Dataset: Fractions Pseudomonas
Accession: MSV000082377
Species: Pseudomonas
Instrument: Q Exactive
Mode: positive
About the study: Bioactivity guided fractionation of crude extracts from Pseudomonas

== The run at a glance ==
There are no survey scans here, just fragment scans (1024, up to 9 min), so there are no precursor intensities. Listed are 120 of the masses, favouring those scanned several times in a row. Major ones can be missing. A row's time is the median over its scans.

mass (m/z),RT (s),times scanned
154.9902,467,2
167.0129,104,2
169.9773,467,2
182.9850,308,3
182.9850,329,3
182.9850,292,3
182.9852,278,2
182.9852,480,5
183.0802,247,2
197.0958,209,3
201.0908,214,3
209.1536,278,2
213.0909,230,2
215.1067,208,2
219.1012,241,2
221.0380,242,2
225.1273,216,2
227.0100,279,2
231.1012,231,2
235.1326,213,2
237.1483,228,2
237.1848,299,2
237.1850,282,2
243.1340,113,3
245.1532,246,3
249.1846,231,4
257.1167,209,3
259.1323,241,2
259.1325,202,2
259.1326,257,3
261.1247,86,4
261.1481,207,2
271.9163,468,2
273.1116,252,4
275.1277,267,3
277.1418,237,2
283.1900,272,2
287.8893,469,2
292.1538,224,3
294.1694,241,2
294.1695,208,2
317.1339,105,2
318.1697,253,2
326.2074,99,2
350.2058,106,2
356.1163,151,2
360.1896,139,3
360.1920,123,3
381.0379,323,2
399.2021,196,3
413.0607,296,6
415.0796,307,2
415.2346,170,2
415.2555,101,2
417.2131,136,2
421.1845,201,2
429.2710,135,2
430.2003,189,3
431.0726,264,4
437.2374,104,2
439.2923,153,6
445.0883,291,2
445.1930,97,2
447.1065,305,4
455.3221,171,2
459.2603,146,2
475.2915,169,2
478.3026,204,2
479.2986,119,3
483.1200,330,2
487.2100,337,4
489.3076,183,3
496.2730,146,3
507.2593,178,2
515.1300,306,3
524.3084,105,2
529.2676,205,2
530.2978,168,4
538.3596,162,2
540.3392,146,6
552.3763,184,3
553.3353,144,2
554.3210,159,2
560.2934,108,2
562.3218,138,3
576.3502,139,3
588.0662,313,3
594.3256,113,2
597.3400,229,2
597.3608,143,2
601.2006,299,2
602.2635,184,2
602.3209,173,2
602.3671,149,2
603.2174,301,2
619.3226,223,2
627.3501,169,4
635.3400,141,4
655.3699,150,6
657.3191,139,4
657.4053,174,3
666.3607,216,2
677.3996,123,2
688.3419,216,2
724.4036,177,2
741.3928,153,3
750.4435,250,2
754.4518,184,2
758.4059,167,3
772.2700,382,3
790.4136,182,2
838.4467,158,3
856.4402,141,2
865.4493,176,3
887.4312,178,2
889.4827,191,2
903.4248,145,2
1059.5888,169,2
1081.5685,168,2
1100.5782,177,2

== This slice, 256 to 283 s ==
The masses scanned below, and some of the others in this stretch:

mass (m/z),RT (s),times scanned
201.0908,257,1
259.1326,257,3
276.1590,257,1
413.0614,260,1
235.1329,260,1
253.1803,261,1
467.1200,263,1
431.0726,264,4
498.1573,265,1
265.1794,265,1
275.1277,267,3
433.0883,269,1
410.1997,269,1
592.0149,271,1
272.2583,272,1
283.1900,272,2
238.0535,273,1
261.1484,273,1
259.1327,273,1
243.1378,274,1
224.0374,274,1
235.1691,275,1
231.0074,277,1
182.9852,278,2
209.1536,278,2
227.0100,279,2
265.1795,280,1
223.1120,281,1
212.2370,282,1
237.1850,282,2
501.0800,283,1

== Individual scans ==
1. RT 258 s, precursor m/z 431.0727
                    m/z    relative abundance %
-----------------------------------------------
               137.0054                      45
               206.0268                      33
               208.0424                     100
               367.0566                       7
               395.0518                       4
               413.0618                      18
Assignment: Ion C20H19N2O5S2+, likely [M+H]+ of C20H18N2O5S2; structure open.
Peak assignments: 137.0054 = C7H5OS+; 206.0268 = C10H8NO2S+; 208.0424 = C10H10NO2S+; 367.0566 = C19H15N2O2S2+ (loss of CH2O2 + H2O); 395.0518 = C20H15N2O3S2+ (loss of 2 H2O); 413.0618 = C20H17N2O4S2+ (loss of H2O)

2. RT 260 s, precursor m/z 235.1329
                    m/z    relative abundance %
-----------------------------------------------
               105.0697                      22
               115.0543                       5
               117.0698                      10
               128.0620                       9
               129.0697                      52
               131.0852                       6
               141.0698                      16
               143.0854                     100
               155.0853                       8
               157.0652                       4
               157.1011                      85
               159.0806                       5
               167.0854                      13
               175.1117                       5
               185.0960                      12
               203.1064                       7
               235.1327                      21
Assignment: Ion formula C14H19O3+; adduct and structure open.
Peak assignments: 105.0697 = C8H9+; 115.0543 = C9H7+; 117.0698 = C9H9+; 129.0697 = C10H9+; 131.0852 = C10H11+; 141.0698 = C11H9+; 143.0854 = C11H11+ (loss of C3H8O3); 155.0853 = C12H11+; 157.1011 = C12H13+ (loss of C2H6O3); 159.0806 = C11H11O+ (loss of C3H8O2); 167.0854 = C13H11+; 175.1117 = C12H15O+ (loss of C2H4O2); 185.0960 = C13H13O+; 203.1064 = C13H15O2+ (loss of CH4O); 235.1327 = C14H19O3+ (precursor)

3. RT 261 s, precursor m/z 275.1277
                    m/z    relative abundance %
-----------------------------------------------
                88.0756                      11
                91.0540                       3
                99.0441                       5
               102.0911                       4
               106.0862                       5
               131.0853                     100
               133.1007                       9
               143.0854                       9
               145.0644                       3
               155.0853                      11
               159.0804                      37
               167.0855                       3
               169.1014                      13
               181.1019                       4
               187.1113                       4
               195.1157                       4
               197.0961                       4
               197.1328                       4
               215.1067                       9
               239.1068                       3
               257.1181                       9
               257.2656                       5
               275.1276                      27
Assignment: Ion formula C16H19O4+; adduct and structure open.
Peak assignments: 99.0441 = C5H7O2+; 131.0853 = C10H11+; 133.1007 = C10H13+; 143.0854 = C11H11+; 155.0853 = C12H11+; 159.0804 = C11H11O+; 169.1014 = C13H13+; 215.1067 = C14H15O2+ (loss of C2H4O2); 257.1181 = C16H17O3+ (loss of H2O); 275.1276 = C16H19O4+ (precursor)

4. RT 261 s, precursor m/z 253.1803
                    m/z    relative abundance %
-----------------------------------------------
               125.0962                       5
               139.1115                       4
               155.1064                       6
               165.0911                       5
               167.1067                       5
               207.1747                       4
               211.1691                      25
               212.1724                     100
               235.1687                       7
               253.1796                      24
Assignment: Ion C15H25O3+, likely [M+H]+ of C15H24O3; structure open. Much of the strong signal is not assigned to this ion.

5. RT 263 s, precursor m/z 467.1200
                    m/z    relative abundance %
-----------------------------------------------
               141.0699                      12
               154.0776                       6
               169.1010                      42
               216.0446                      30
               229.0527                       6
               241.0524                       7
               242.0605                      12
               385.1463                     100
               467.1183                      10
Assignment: By mass alone: 169.1010 C13H13+, 141.0699 C11H9+.

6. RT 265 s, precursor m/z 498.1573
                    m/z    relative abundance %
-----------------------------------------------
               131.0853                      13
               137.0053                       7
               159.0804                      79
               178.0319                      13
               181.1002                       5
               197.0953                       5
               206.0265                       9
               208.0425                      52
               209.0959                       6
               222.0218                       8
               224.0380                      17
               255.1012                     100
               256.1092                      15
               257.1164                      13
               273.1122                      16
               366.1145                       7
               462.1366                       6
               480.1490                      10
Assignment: Candidate ion formulas, none certain: C26H28NO7S+ 0.75; C20H29NNaO12+ 0.13. Top candidate: [M+H]+ of C26H27NO7S. If C26H28NO7S+: assigned product ions: 480.1490 C26H26NO6S+, 462.1366 C26H24NO5S+, 366.1145 C21H20NO3S+, 273.1122 C16H17O4+, 257.1164 C16H17O3+, 255.1012 C16H15O3+, 224.0380 C10H10NO3S+, 222.0218 C10H8NO3S+, 209.0959 C15H13O+, 208.0425 C10H10NO2S+, 206.0265 C10H8NO2S+, 197.0953 C14H13O+, 181.1002 C14H13+, 178.0319 C9H8NOS+, 159.0804 C11H11O+, 137.0053 C7H5OS+, 131.0853 C10H11+.

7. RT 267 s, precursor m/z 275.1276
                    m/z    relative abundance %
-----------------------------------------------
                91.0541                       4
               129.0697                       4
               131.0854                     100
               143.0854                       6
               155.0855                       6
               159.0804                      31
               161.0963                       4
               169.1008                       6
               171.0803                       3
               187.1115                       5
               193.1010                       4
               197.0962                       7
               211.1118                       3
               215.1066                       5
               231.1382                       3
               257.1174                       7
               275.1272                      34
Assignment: Ion formula C16H19O4+; adduct and structure open.
Peak assignments: 131.0854 = C10H11+; 143.0854 = C11H11+; 155.0855 = C12H11+; 159.0804 = C11H11O+; 161.0963 = C11H13O+; 169.1008 = C13H13+; 187.1115 = C13H15O+ (loss of C3H4O3); 197.0962 = C14H13O+ (loss of C2H6O3); 215.1066 = C14H15O2+ (loss of C2H4O2); 257.1174 = C16H17O3+ (loss of H2O); 275.1272 = C16H19O4+ (precursor)

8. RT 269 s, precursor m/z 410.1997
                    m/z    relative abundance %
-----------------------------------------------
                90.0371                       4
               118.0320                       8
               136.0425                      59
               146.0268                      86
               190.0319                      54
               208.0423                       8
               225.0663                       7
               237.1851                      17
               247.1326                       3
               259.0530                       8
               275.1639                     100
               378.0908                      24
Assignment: Candidate ion formulas, none certain: C21H32NO5S+ 0.66. Top candidate: [M+H]+ of C21H31NO5S. If C21H32NO5S+: fragment formulas: 275.1639 C17H23O3+, 237.1851 C15H25O2+, 208.0423 C10H10NO2S+, 190.0319 C10H8NOS+, 146.0268 C5H8NO2S+, 136.0425 C4H10NO2S+, 118.0320 C4H8NOS+.

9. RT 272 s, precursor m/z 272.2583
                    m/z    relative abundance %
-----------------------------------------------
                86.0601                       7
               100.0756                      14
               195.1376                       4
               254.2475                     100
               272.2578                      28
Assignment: Ion C16H34NO2+, likely [M+H]+ of C16H33NO2; structure open.
Possible structures for C16H33NO2 [M+H]+ (probability): CCCCCCCCCCCCN1CCOC(O)C1 (in silico): 0.11; not listed: 0.89
Peak assignments: 86.0601 = C4H8NO+; 100.0756 = C5H10NO+; 254.2475 = C16H32NO+ (loss of H2O); 272.2578 = C16H34NO2+ (precursor)

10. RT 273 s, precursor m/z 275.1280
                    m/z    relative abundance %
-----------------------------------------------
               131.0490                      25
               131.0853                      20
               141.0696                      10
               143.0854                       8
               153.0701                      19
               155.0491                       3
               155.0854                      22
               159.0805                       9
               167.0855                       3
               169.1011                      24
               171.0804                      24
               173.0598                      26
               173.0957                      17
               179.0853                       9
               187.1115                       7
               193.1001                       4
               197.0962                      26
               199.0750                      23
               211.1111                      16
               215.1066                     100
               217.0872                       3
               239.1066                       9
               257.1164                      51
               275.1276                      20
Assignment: Ion formula C16H19O4+; adduct and structure open.
Peak assignments: 131.0490 = C9H7O+; 131.0853 = C10H11+; 141.0696 = C11H9+; 143.0854 = C11H11+; 153.0701 = C12H9+; 155.0854 = C12H11+; 159.0805 = C11H11O+; 169.1011 = C13H13+; 171.0804 = C12H11O+; 173.0598 = C11H9O2+; 173.0957 = C12H13O+; 179.0853 = C14H11+; 187.1115 = C13H15O+ (loss of C3H4O3); 197.0962 = C14H13O+ (loss of C2H6O3); 199.0750 = C13H11O2+ (loss of C3H8O2); 211.1111 = C15H15O+ (loss of CH2O2 + H2O); 215.1066 = C14H15O2+ (loss of C2H4O2); 239.1066 = C16H15O2+ (loss of 2 H2O); 257.1164 = C16H17O3+ (loss of H2O); 275.1276 = C16H19O4+ (precursor)

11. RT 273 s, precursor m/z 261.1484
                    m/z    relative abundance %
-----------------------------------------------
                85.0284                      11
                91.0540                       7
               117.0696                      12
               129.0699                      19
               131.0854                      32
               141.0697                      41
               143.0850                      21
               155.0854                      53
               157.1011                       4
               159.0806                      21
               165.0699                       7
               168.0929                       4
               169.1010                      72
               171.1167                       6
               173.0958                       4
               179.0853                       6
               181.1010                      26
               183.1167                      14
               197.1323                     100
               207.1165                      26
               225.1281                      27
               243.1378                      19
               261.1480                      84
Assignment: Ion C16H21O3+, likely [M+H]+ of C16H20O3; structure open.
Possible structures for C16H20O3 [M+H]+ (probability): 5-(2-methyl-1-oxo-3,4-dihydronaphthalen-2-yl)pentanoic acid, CC1(CCCCC(=O)O)CCc2ccccc2C1=O: 0.06; Lahorenoic acid A, CC(=O)C=Cc1ccccc1CCCCCC(=O)O: 0.05; not listed: 0.89
Peak assignments: 85.0284 = C4H5O2+; 91.0540 = C7H7+; 117.0696 = C9H9+; 129.0699 = C10H9+; 131.0854 = C10H11+; 141.0697 = C11H9+; 143.0850 = C11H11+; 155.0854 = C12H11+; 159.0806 = C11H11O+; 165.0699 = C13H9+; 169.1010 = C13H13+ (loss of C3H8O3); 171.1167 = C13H15+ (loss of C3H6O3); 179.0853 = C14H11+; 181.1010 = C14H13+; 183.1167 = C14H15+ (loss of C2H6O3); 197.1323 = C15H17+ (loss of CH2O2 + H2O); 207.1165 = C16H15+ (loss of 3 H2O); 225.1281 = C16H17O+ (loss of 2 H2O); 243.1378 = C16H19O2+ (loss of H2O); 261.1480 = C16H21O3+ (precursor)

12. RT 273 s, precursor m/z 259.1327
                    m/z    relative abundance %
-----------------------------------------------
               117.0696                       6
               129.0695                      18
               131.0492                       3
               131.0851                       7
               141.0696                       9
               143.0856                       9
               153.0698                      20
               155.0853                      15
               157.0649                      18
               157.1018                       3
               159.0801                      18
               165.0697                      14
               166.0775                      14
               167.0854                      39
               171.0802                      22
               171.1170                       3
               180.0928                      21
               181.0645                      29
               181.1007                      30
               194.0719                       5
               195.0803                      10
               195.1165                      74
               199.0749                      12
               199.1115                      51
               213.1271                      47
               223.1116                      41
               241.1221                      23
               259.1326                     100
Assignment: Ion C16H19O3+, likely [M+H]+ of C16H18O3; structure open.
Peak assignments: 117.0696 = C9H9+; 129.0695 = C10H9+; 131.0851 = C10H11+; 141.0696 = C11H9+; 143.0856 = C11H11+; 153.0698 = C12H9+; 155.0853 = C12H11+; 157.0649 = C11H9O+; 159.0801 = C11H11O+; 165.0697 = C13H9+; 166.0775 = C13H10+•; 167.0854 = C13H11+ (loss of C3H8O3); 171.0802 = C12H11O+ (loss of C4H8O2); 171.1170 = C13H15+ (loss of C3H4O3); 180.0928 = C14H12+•; 181.0645 = C13H9O+; 181.1007 = C14H13+ (loss of C2H6O3); 195.0803 = C14H11O+; 195.1165 = C15H15+ (loss of CH2O2 + H2O); 199.0749 = C13H11O2+ (loss of C3H8O); 199.1115 = C14H15O+ (loss of C2H4O2); 213.1271 = C15H17O+ (loss of CH2O2); 223.1116 = C16H15O+ (loss of 2 H2O); 241.1221 = C16H17O2+ (loss of H2O); 259.1326 = C16H19O3+ (precursor)

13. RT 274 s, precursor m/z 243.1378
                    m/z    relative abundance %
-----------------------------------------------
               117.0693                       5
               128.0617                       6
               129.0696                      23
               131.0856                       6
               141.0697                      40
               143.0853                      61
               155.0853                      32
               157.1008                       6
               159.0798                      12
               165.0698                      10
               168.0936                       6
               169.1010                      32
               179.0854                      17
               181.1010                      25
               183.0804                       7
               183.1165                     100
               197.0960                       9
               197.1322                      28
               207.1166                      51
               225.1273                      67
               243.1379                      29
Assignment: Ion formula C16H19O2+; adduct and structure open.
Peak assignments: 117.0693 = C9H9+; 129.0696 = C10H9+; 131.0856 = C10H11+; 141.0697 = C11H9+; 143.0853 = C11H11+; 155.0853 = C12H11+ (loss of C4H8O2); 157.1008 = C12H13+ (loss of C4H6O2); 159.0798 = C11H11O+ (loss of C5H8O); 165.0698 = C13H9+; 169.1010 = C13H13+ (loss of C3H6O2); 179.0854 = C14H11+; 181.1010 = C14H13+ (loss of C2H6O2); 183.0804 = C13H11O+ (loss of C3H8O); 183.1165 = C14H15+ (loss of C2H4O2); 197.0960 = C14H13O+ (loss of C2H6O); 197.1322 = C15H17+ (loss of CH2O2); 207.1166 = C16H15+ (loss of 2 H2O); 225.1273 = C16H17O+ (loss of H2O); 243.1379 = C16H19O2+ (precursor)

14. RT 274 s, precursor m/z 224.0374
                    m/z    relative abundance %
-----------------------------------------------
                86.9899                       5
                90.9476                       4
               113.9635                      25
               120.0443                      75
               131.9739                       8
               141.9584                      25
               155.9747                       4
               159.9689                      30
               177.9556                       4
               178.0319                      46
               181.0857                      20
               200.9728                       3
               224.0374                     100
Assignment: [M+H]+ of C10H9NO3S; best candidate, uncertain: Dihydroaeruginoic acid, O=C(O)C1CSC(c2ccccc2O)=N1. Likely class: Carboxylic acids and derivatives.
Possible structures for C10H9NO3S [M+H]+ (probability): Dihydroaeruginoic acid, O=C(O)C1CSC(c2ccccc2O)=N1: 0.65; O=C(O)C1CSC(c2ccc(O)cc2)=N1: 0.04; O=C(O)C1CN=C(c2cccc(O)c2)S1: 0.04; O=C(O)C1CN=C(c2ccccc2O)S1: 0.03; not listed: 0.24
Peak assignments: 86.9899 = C3H3OS+; 113.9635 = C3NO2S+; 120.0443 = C7H6NO+; 131.9739 = C3H2NO3S+ (loss of C7H8); 141.9584 = C4NO3S+ (loss of C6H10); 178.0319 = C9H8NOS+ (loss of CH2O2); 224.0374 = C10H10NO3S+ (precursor)

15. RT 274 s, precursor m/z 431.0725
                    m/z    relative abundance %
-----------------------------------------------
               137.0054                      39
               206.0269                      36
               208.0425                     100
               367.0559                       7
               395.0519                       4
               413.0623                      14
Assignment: Ion C20H19N2O5S2+, likely [M+H]+ of C20H18N2O5S2; structure open.
Peak assignments: 137.0054 = C7H5OS+; 206.0269 = C10H8NO2S+; 208.0425 = C10H10NO2S+; 367.0559 = C19H15N2O2S2+ (loss of CH2O2 + H2O); 395.0519 = C20H15N2O3S2+ (loss of 2 H2O); 413.0623 = C20H17N2O4S2+ (loss of H2O)

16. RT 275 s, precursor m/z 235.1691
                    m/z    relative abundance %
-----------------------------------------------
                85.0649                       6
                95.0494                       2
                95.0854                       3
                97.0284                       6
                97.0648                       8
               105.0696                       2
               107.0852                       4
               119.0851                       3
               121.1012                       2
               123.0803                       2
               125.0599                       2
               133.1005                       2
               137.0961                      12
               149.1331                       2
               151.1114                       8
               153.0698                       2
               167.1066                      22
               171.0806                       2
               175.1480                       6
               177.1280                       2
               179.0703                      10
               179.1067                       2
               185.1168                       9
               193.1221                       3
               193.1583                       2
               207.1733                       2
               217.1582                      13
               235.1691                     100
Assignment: Ion formula C15H23O2+; adduct and structure open.
Peak assignments: 85.0649 = C5H9O+; 95.0494 = C6H7O+; 95.0854 = C7H11+; 97.0284 = C5H5O2+; 97.0648 = C6H9O+; 105.0696 = C8H9+; 107.0852 = C8H11+; 119.0851 = C9H11+; 121.1012 = C9H13+; 123.0803 = C8H11O+; 125.0599 = C7H9O2+; 133.1005 = C10H13+; 137.0961 = C9H13O+ (loss of C6H10O); 149.1331 = C11H17+ (loss of C4H6O2); 151.1114 = C10H15O+ (loss of C5H8O); 167.1066 = C10H15O2+ (loss of C5H8); 175.1480 = C13H19+ (loss of C2H4O2); 177.1280 = C12H17O+ (loss of C3H6O); 179.1067 = C11H15O2+ (loss of C4H8); 193.1221 = C12H17O2+ (loss of C3H6); 193.1583 = C13H21O+ (loss of C2H2O); 207.1733 = C14H23O+ (loss of CO); 217.1582 = C15H21O+ (loss of H2O); 235.1691 = C15H23O2+ (precursor)

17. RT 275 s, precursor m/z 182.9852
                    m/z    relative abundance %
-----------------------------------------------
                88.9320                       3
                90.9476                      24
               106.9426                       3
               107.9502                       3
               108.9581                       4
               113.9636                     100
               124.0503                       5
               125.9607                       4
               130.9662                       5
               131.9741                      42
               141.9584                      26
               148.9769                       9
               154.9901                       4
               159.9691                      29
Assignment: Reads as inorganic or metal-containing ion.

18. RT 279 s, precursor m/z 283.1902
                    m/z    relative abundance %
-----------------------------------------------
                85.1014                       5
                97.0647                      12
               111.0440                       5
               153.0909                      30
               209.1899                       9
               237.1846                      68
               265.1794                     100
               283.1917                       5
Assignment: Ion C16H27O4+, likely [M+H]+ of C16H26O4; structure open.
Peak assignments: 85.1014 = C6H13+; 97.0647 = C6H9O+; 111.0440 = C6H7O2+; 153.0909 = C9H13O2+; 209.1899 = C14H25O+ (loss of C2H2O3); 237.1846 = C15H25O2+ (loss of CH2O2); 265.1794 = C16H25O3+ (loss of H2O); 283.1917 = C16H27O4+ (precursor)

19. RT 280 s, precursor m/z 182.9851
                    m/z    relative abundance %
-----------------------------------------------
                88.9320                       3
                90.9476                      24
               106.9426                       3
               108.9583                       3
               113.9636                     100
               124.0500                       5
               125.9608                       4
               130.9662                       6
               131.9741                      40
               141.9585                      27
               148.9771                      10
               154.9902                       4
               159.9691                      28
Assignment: Reads as inorganic or metal-containing ion.

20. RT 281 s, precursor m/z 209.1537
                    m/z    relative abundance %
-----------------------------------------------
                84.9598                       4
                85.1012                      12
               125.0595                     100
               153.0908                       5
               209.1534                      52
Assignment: Ion formula C13H21O2+; adduct and structure open.
Peak assignments: 85.1012 = C6H13+; 125.0595 = C7H9O2+ (loss of C6H12); 153.0908 = C9H13O2+ (loss of C4H8); 209.1534 = C13H21O2+ (precursor)

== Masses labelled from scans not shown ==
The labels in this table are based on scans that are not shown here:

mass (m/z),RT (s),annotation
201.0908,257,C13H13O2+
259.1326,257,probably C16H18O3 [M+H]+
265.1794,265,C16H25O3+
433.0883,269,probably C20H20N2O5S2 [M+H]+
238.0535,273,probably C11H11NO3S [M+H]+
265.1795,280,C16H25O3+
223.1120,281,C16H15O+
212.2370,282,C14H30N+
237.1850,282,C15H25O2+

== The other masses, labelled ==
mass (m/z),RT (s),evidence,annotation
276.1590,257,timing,probably [M+NH4]+ of the molecule that gives 259.1326 (C16H18O3)
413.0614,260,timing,probably [M+H-H2O]+ of the molecule that gives 431.0726 (C20H18N2O5S2)
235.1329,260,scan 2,C14H19O3+
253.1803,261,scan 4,probably C15H24O3 [M+H]+ (the spectrum may be mixed)
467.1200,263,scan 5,unknown
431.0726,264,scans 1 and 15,probably C20H18N2O5S2 [M+H]+
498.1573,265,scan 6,unknown
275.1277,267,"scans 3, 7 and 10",C16H19O4+
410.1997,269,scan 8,unknown
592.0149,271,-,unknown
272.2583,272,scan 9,probably C16H33NO2 [M+H]+
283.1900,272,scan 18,probably C16H26O4 [M+H]+
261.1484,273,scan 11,probably C16H20O3 [M+H]+
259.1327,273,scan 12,probably C16H18O3 [M+H]+
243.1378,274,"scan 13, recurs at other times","C16H19O2+ (perhaps background, or a peak's tail)"
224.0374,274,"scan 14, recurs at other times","tentatively Dihydroaeruginoic acid, C10H9NO3S [M+H]+ (perhaps background, or a peak's tail)"
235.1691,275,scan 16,C15H23O2+
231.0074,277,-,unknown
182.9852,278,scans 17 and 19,probably an inorganic or metal-containing ion
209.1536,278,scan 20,C13H21O2+
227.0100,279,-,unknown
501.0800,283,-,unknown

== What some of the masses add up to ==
- At 257 s, 2 masses probably come from one molecule, C16H18O3: 259.1326 [M+H]+ and 276.1590 [M+NH4]+.
- At 264 s, 2 masses probably come from one molecule, C20H18N2O5S2: 431.0726 [M+H]+ and 413.0614 [M+H-H2O]+.